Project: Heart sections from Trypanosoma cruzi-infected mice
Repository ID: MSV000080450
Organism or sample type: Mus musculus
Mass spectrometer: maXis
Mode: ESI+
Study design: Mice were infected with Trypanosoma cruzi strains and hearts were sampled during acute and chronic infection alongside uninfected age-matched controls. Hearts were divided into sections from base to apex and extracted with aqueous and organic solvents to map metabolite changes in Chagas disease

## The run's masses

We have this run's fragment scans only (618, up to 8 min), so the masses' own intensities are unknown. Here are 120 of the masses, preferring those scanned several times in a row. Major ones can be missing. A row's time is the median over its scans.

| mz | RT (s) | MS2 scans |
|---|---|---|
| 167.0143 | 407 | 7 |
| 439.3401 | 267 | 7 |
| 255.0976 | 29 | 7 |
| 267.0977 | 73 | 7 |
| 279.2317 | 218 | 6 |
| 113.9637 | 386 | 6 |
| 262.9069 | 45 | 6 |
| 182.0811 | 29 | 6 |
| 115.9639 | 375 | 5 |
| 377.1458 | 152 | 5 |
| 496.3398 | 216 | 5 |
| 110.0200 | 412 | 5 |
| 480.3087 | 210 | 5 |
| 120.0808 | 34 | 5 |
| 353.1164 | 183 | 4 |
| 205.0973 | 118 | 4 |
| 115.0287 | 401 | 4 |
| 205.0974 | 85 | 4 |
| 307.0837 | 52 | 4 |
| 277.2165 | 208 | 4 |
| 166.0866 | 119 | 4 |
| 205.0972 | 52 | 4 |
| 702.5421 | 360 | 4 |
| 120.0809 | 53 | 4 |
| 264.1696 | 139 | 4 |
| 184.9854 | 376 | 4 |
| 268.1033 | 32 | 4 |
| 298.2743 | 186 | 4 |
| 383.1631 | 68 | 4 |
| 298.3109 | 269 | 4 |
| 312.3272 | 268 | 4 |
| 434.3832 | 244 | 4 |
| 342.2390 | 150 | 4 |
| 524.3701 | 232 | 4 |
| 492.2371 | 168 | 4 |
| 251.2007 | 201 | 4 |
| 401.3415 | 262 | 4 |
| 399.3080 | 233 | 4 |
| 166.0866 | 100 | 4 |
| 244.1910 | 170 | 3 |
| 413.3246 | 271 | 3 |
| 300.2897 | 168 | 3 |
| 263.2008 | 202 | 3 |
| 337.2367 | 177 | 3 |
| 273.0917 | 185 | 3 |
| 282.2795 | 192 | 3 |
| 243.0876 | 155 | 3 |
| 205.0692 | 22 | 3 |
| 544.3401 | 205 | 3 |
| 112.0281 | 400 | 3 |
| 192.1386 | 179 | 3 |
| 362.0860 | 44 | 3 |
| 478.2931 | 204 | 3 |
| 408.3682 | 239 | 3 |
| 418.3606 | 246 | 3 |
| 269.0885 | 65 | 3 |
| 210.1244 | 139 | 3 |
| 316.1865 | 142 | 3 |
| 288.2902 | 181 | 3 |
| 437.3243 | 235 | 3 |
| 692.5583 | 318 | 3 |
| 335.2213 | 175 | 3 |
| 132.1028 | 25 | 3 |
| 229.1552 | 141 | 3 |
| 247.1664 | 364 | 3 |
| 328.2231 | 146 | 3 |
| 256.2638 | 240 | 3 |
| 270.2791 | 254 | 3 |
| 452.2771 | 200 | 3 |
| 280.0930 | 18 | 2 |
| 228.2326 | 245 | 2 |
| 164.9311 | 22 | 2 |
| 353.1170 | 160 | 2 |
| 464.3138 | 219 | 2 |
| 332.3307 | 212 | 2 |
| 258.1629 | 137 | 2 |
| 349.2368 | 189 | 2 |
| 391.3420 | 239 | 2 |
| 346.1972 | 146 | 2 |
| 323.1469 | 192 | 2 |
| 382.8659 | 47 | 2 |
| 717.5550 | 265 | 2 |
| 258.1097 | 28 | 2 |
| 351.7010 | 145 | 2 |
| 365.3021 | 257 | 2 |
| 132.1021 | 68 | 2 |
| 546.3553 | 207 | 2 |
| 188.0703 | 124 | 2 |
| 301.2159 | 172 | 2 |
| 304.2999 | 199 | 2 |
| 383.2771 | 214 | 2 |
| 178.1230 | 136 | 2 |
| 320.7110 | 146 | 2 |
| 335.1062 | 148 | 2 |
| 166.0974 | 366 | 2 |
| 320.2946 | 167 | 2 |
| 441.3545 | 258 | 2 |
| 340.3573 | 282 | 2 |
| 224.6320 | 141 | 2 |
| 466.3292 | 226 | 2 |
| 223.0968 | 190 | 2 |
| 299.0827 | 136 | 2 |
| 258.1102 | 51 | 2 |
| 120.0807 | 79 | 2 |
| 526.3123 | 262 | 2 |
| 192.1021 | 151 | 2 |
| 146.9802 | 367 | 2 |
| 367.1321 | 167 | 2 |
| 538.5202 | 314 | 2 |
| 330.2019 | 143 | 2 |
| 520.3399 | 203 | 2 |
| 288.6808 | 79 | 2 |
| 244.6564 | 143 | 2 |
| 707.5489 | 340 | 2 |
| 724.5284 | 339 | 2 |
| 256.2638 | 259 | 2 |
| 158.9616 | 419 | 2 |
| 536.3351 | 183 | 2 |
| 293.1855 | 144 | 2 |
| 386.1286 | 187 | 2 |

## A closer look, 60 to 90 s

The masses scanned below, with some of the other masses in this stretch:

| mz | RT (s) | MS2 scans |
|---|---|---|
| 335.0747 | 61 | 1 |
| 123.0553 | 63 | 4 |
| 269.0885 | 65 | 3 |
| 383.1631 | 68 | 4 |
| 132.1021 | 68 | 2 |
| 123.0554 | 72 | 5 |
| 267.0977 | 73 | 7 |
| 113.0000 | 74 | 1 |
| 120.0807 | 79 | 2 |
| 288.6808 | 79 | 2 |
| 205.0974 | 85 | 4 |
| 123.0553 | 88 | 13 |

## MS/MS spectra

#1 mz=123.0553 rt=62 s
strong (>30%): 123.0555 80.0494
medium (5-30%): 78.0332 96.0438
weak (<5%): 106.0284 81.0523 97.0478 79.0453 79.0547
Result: [M+H]+ of C6H6N2O: Nicotinamide, NC(=O)c1cccnc1. Likely class: Pyridines and derivatives.
Ranked candidates for C6H6N2O [M+H]+:
Nicotinamide, NC(=O)c1cccnc1: 0.90
something else: 0.10
Peak assignments:
123.0555 C6H7N2O+ precursor
106.0284 C6H4NO+ loss of NH3
96.0438 C5H6NO+ loss of HCN
80.0494 C5H6N+ loss of HNCO
78.0332 C5H4N+ loss of CH3NO

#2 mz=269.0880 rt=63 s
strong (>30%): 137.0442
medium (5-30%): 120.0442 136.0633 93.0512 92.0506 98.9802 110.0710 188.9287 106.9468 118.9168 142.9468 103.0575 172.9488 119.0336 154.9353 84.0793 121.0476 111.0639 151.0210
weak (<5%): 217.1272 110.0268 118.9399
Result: Ion C10H13N4O5+, likely [M+H]+ of C10H12N4O5; structure open. Likely class: Purine nucleosides.
Ranked candidates for C10H12N4O5 [M+H]+:
Allopurinol riboside, OCC1OC(n2ncc3c(O)ncnc32)C(O)C1O: 0.28
something else: 0.72
Peak assignments:
137.0442 C4H9O5+
136.0633 C7H8N2O+•
120.0442 C7H6NO+
119.0336 C4H7O4+
110.0710 C5H8N3+
92.0506 C6H6N+

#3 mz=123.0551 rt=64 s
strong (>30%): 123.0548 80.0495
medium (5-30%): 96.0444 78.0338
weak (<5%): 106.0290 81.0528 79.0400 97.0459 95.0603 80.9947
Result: [M+H]+ of C6H6N2O: Nicotinamide, NC(=O)c1cccnc1. Likely class: Pyridines and derivatives.
Ranked candidates for C6H6N2O [M+H]+:
Nicotinamide, NC(=O)c1cccnc1: 0.91
something else: 0.09
Peak assignments:
123.0548 C6H7N2O+ precursor
96.0444 C5H6NO+ loss of HCN
80.0495 C5H6N+ loss of HNCO
78.0338 C5H4N+ loss of CH3NO

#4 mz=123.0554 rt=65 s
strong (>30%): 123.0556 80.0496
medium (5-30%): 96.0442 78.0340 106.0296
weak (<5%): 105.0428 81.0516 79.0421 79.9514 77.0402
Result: [M+H]+ of C6H6N2O: Nicotinamide, NC(=O)c1cccnc1. Likely class: Pyridines and derivatives.
Ranked candidates for C6H6N2O [M+H]+:
Nicotinamide, NC(=O)c1cccnc1: 0.91
something else: 0.09
Peak assignments:
123.0556 C6H7N2O+ precursor
106.0296 C6H4NO+ loss of NH3
96.0442 C5H6NO+ loss of HCN
80.0496 C5H6N+ loss of HNCO
78.0340 C5H4N+ loss of CH3NO

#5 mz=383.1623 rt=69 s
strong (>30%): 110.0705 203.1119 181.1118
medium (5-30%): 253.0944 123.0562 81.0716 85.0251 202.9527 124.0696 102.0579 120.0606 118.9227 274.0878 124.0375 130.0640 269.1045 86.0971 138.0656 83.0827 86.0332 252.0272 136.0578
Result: Low-mass fragments fit 138.0656 C6H8N3O+, 86.0971 C5H12N+. Possible markers: 86.0971 (leucine or isoleucine immonium). No formula scored well. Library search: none.

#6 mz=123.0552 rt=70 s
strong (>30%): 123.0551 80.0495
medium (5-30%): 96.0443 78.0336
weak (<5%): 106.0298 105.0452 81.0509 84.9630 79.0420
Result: The ion is C6H7N2O+. Likely class: Pyridines and derivatives.
Peak assignments:
123.0551 C6H7N2O+ precursor
106.0298 C6H4NO+ loss of NH3
96.0443 C5H6NO+ loss of HCN
80.0495 C5H6N+ loss of HNCO
78.0336 C5H4N+ loss of CH3NO

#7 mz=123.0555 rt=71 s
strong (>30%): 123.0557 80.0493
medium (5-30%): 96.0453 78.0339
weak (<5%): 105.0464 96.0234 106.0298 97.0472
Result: The ion is C6H7N2O+. Likely class: Pyridines and derivatives.
Peak assignments:
123.0557 C6H7N2O+ precursor
96.0453 C5H6NO+ loss of HCN
80.0493 C5H6N+ loss of HNCO
78.0339 C5H4N+ loss of CH3NO

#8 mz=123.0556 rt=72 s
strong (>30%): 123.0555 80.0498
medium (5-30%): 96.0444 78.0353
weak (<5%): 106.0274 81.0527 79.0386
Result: [M+H]+ of C6H6N2O: Nicotinamide, NC(=O)c1cccnc1.
Ranked candidates for C6H6N2O [M+H]+:
Nicotinamide, NC(=O)c1cccnc1: 0.91
something else: 0.09
Peak assignments:
123.0555 C6H7N2O+ precursor
96.0444 C5H6NO+ loss of HCN
80.0498 C5H6N+ loss of HNCO

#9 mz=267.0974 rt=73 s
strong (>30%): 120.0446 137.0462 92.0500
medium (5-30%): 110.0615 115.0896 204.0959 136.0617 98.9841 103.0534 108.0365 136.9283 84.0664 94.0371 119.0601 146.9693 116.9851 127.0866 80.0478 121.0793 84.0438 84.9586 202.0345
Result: Ion C12H15N2O5+, likely [M+H]+ of C12H14N2O5; structure open. Likely class: Carboxylic acids and derivatives.
Ranked candidates for C12H14N2O5 [M+H]+:
Aminobenzoyl-glutamate, Nc1ccc(C(=O)NC(CCC(=O)O)C(=O)O)cc1: 0.34
2-[(2-pyridin-2-ylacetyl)amino]pentanedioic acid, O=C(O)CCC(NC(=O)Cc1ccccn1)C(=O)O: 0.03
something else: 0.63
Peak assignments:
137.0462 C7H7NO2+•
127.0866 C6H11N2O+
120.0446 C7H6NO+
119.0601 C7H7N2+
103.0534 C8H7+
92.0500 C6H6N+
84.0438 C4H6NO+

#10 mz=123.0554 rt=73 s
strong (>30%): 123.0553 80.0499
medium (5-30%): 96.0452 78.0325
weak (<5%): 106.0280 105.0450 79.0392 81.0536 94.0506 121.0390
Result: [M+H]+ of C6H6N2O: Nicotinamide, NC(=O)c1cccnc1. Likely class: Pyridines and derivatives.
Ranked candidates for C6H6N2O [M+H]+:
Nicotinamide, NC(=O)c1cccnc1: 0.91
something else: 0.09
Peak assignments:
123.0553 C6H7N2O+ precursor
106.0280 C6H4NO+ loss of NH3
105.0450 C6H5N2+ loss of H2O
96.0452 C5H6NO+ loss of HCN
80.0499 C5H6N+ loss of HNCO

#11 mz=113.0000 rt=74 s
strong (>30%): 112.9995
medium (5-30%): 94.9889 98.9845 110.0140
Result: Ion CH6O4P+, likely [M+H]+ of CH5O4P; structure open. Likely class: Organic phosphoric acids and derivatives.
Ranked candidates for CH5O4P [M+H]+:
Methyl dihydrogen phosphate, COP(=O)(O)O: 0.47
(Hydroxymethyl)phosphonic acid, O=P(O)(O)CO: 0.16
something else: 0.37
Peak assignments:
112.9995 CH6O4P+ precursor
98.9845 H4O4P+ loss of CH2
94.9889 CH4O3P+ loss of H2O

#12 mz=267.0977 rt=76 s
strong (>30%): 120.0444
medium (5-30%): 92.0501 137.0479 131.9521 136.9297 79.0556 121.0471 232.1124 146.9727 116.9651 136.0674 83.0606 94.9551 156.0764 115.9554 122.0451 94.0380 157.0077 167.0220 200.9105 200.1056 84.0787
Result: Ion C12H15N2O5+, likely [M+H]+ of C12H14N2O5; structure open.
Ranked candidates for C12H14N2O5 [M+H]+:
Aminobenzoyl-glutamate, Nc1ccc(C(=O)NC(CCC(=O)O)C(=O)O)cc1: 0.38
something else: 0.62
Peak assignments:
137.0479 C7H7NO2+•
122.0451 C3H8NO4+
120.0444 C7H6NO+
92.0501 C6H6N+
83.0606 C4H7N2+

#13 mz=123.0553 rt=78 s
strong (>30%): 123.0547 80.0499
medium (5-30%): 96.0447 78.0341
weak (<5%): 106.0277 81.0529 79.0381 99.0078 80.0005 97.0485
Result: [M+H]+ of C6H6N2O: Nicotinamide, NC(=O)c1cccnc1.
Ranked candidates for C6H6N2O [M+H]+:
Nicotinamide, NC(=O)c1cccnc1: 0.91
something else: 0.09
Peak assignments:
123.0547 C6H7N2O+ precursor
96.0447 C5H6NO+ loss of HCN
80.0499 C5H6N+ loss of HNCO
78.0341 C5H4N+ loss of CH3NO

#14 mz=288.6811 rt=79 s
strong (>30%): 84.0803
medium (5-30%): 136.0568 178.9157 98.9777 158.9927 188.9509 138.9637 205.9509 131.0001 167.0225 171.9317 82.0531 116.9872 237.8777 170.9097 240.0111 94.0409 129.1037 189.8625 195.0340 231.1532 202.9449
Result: Low-mass fragments fit 84.0803 C5H10N+. Possible markers: 84.0803 (lysine or pipecolate immonium). No formula scored well. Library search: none.

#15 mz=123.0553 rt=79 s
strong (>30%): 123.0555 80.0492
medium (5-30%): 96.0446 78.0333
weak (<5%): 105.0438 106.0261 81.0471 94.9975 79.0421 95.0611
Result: [M+H]+ of C6H6N2O: Nicotinamide, NC(=O)c1cccnc1. Likely class: Pyridines and derivatives.
Ranked candidates for C6H6N2O [M+H]+:
Nicotinamide, NC(=O)c1cccnc1: 0.90
something else: 0.10
Peak assignments:
123.0555 C6H7N2O+ precursor
105.0438 C6H5N2+ loss of H2O
96.0446 C5H6NO+ loss of HCN
80.0492 C5H6N+ loss of HNCO
78.0333 C5H4N+ loss of CH3NO

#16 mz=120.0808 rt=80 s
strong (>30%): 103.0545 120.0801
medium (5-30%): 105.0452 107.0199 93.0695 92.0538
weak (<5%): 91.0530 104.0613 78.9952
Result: The ion is C8H10N+.
Peak assignments:
120.0801 C8H10N+ precursor
103.0545 C8H7+ loss of NH3
93.0695 C7H9+ loss of HCN
91.0530 C7H7+ loss of CH3N

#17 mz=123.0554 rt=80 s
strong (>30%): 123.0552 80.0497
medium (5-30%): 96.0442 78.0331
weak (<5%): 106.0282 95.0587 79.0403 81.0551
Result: [M+H]+ of C6H6N2O: Nicotinamide, NC(=O)c1cccnc1. Likely class: Pyridines and derivatives.
Ranked candidates for C6H6N2O [M+H]+:
Nicotinamide, NC(=O)c1cccnc1: 0.91
something else: 0.09
Peak assignments:
123.0552 C6H7N2O+ precursor
106.0282 C6H4NO+ loss of NH3
96.0442 C5H6NO+ loss of HCN
80.0497 C5H6N+ loss of HNCO
78.0331 C5H4N+ loss of CH3NO

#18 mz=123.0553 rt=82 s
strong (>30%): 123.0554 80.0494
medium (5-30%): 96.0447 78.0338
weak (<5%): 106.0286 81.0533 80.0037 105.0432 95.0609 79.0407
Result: [M+H]+ of C6H6N2O: Nicotinamide, NC(=O)c1cccnc1. Likely class: Pyridines and derivatives.
Ranked candidates for C6H6N2O [M+H]+:
Nicotinamide, NC(=O)c1cccnc1: 0.90
something else: 0.10
Peak assignments:
123.0554 C6H7N2O+ precursor
106.0286 C6H4NO+ loss of NH3
96.0447 C5H6NO+ loss of HCN
80.0494 C5H6N+ loss of HNCO
78.0338 C5H4N+ loss of CH3NO

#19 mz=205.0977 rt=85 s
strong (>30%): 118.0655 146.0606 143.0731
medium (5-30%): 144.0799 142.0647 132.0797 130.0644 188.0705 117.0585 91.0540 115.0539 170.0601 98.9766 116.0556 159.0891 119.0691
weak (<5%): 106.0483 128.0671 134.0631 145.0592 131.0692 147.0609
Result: Tryptophan, C11H12N2O2, [M+H]+, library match (level 2). SMILES NC(Cc1c[nH]c2ccccc12)C(=O)O.
Peak assignments:
188.0705 C11H10NO2+ loss of NH3
170.0601 C11H8NO+ loss of H2O + NH3
146.0606 C9H8NO+ loss of C2H5NO
144.0799 C10H10N+ loss of CH3NO2
143.0731 C10H9N+•
142.0647 C10H8N+ loss of CH5NO2
132.0797 C9H10N+ from *Cc1c[nH]c2ccccc12
130.0644 C9H8N+ indolylmethyl (quinolinium)
118.0655 C8H8N+ from *c1c[nH]c2ccccc12
115.0539 C9H7+ loss of C2H6N2O2
91.0540 C7H7+

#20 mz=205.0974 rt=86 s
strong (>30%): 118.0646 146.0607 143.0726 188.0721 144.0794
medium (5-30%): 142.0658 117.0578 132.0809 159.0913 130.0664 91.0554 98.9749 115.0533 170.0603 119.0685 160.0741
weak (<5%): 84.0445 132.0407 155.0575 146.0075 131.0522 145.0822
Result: The ion is C11H13N2O2+. Likely class: Indoles and derivatives.
Ranked candidates for C11H12N2O2 [M+H]+:
Tryptophan, NC(Cc1c[nH]c2ccccc12)C(=O)O: 0.23
something else: 0.77
Peak assignments:
170.0603 C11H8NO+ loss of H2O + NH3
159.0913 C10H11N2+ loss of CH2O2
146.0607 C9H8NO+ loss of C2H5NO
143.0726 C10H9N+•
142.0658 C10H8N+ loss of CH5NO2
132.0809 C9H10N+ loss of C2H3NO2
118.0646 C8H8N+ loss of C3H5NO2
117.0578 C8H7N+•
115.0533 C9H7+ loss of C2H6N2O2
84.0445 C4H6NO+

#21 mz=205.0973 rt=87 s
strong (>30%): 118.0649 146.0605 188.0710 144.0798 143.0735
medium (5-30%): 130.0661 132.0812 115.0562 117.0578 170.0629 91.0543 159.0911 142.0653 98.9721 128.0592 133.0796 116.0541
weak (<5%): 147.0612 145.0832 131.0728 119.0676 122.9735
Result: C11H12N2O2, seen as [M+H]+. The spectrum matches Tryptophan, NC(Cc1c[nH]c2ccccc12)C(=O)O (MSI level 2).
Peak assignments:
188.0710 C11H10NO2+ loss of NH3
159.0911 C10H11N2+ tryptophan immonium
146.0605 C9H8NO+ loss of C2H5NO
144.0798 C10H10N+ loss of CH3NO2
143.0735 C10H9N+•
142.0653 C10H8N+ loss of CH5NO2
132.0812 C9H10N+ from *Cc1c[nH]c2ccccc12
130.0661 C9H8N+ indolylmethyl (quinolinium)
118.0649 C8H8N+ from *c1c[nH]c2ccccc12
117.0578 C8H7N+•
91.0543 C7H7+

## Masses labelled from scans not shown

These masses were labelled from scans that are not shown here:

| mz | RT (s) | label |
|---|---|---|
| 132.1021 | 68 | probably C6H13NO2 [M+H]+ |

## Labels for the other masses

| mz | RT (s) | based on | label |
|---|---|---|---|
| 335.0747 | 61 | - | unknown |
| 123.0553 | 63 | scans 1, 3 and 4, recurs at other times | Nicotinamide, C6H6N2O [M+H]+ (perhaps background, or a peak's tail) |
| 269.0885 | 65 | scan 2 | probably C10H12N4O5 [M+H]+ |
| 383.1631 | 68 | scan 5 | unknown |
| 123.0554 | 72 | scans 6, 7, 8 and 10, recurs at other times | Nicotinamide, C6H6N2O [M+H]+ (perhaps background, or a peak's tail) |
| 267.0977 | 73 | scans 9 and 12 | probably C12H14N2O5 [M+H]+ |
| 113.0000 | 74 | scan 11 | probably CH5O4P [M+H]+ |
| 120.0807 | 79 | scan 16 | C8H10N+ |
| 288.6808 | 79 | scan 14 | unknown |
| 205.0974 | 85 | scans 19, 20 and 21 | putatively Tryptophan, C11H12N2O2 [M+H]+ |
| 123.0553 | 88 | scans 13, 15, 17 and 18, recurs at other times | Nicotinamide, C6H6N2O [M+H]+ (perhaps background, or a peak's tail) |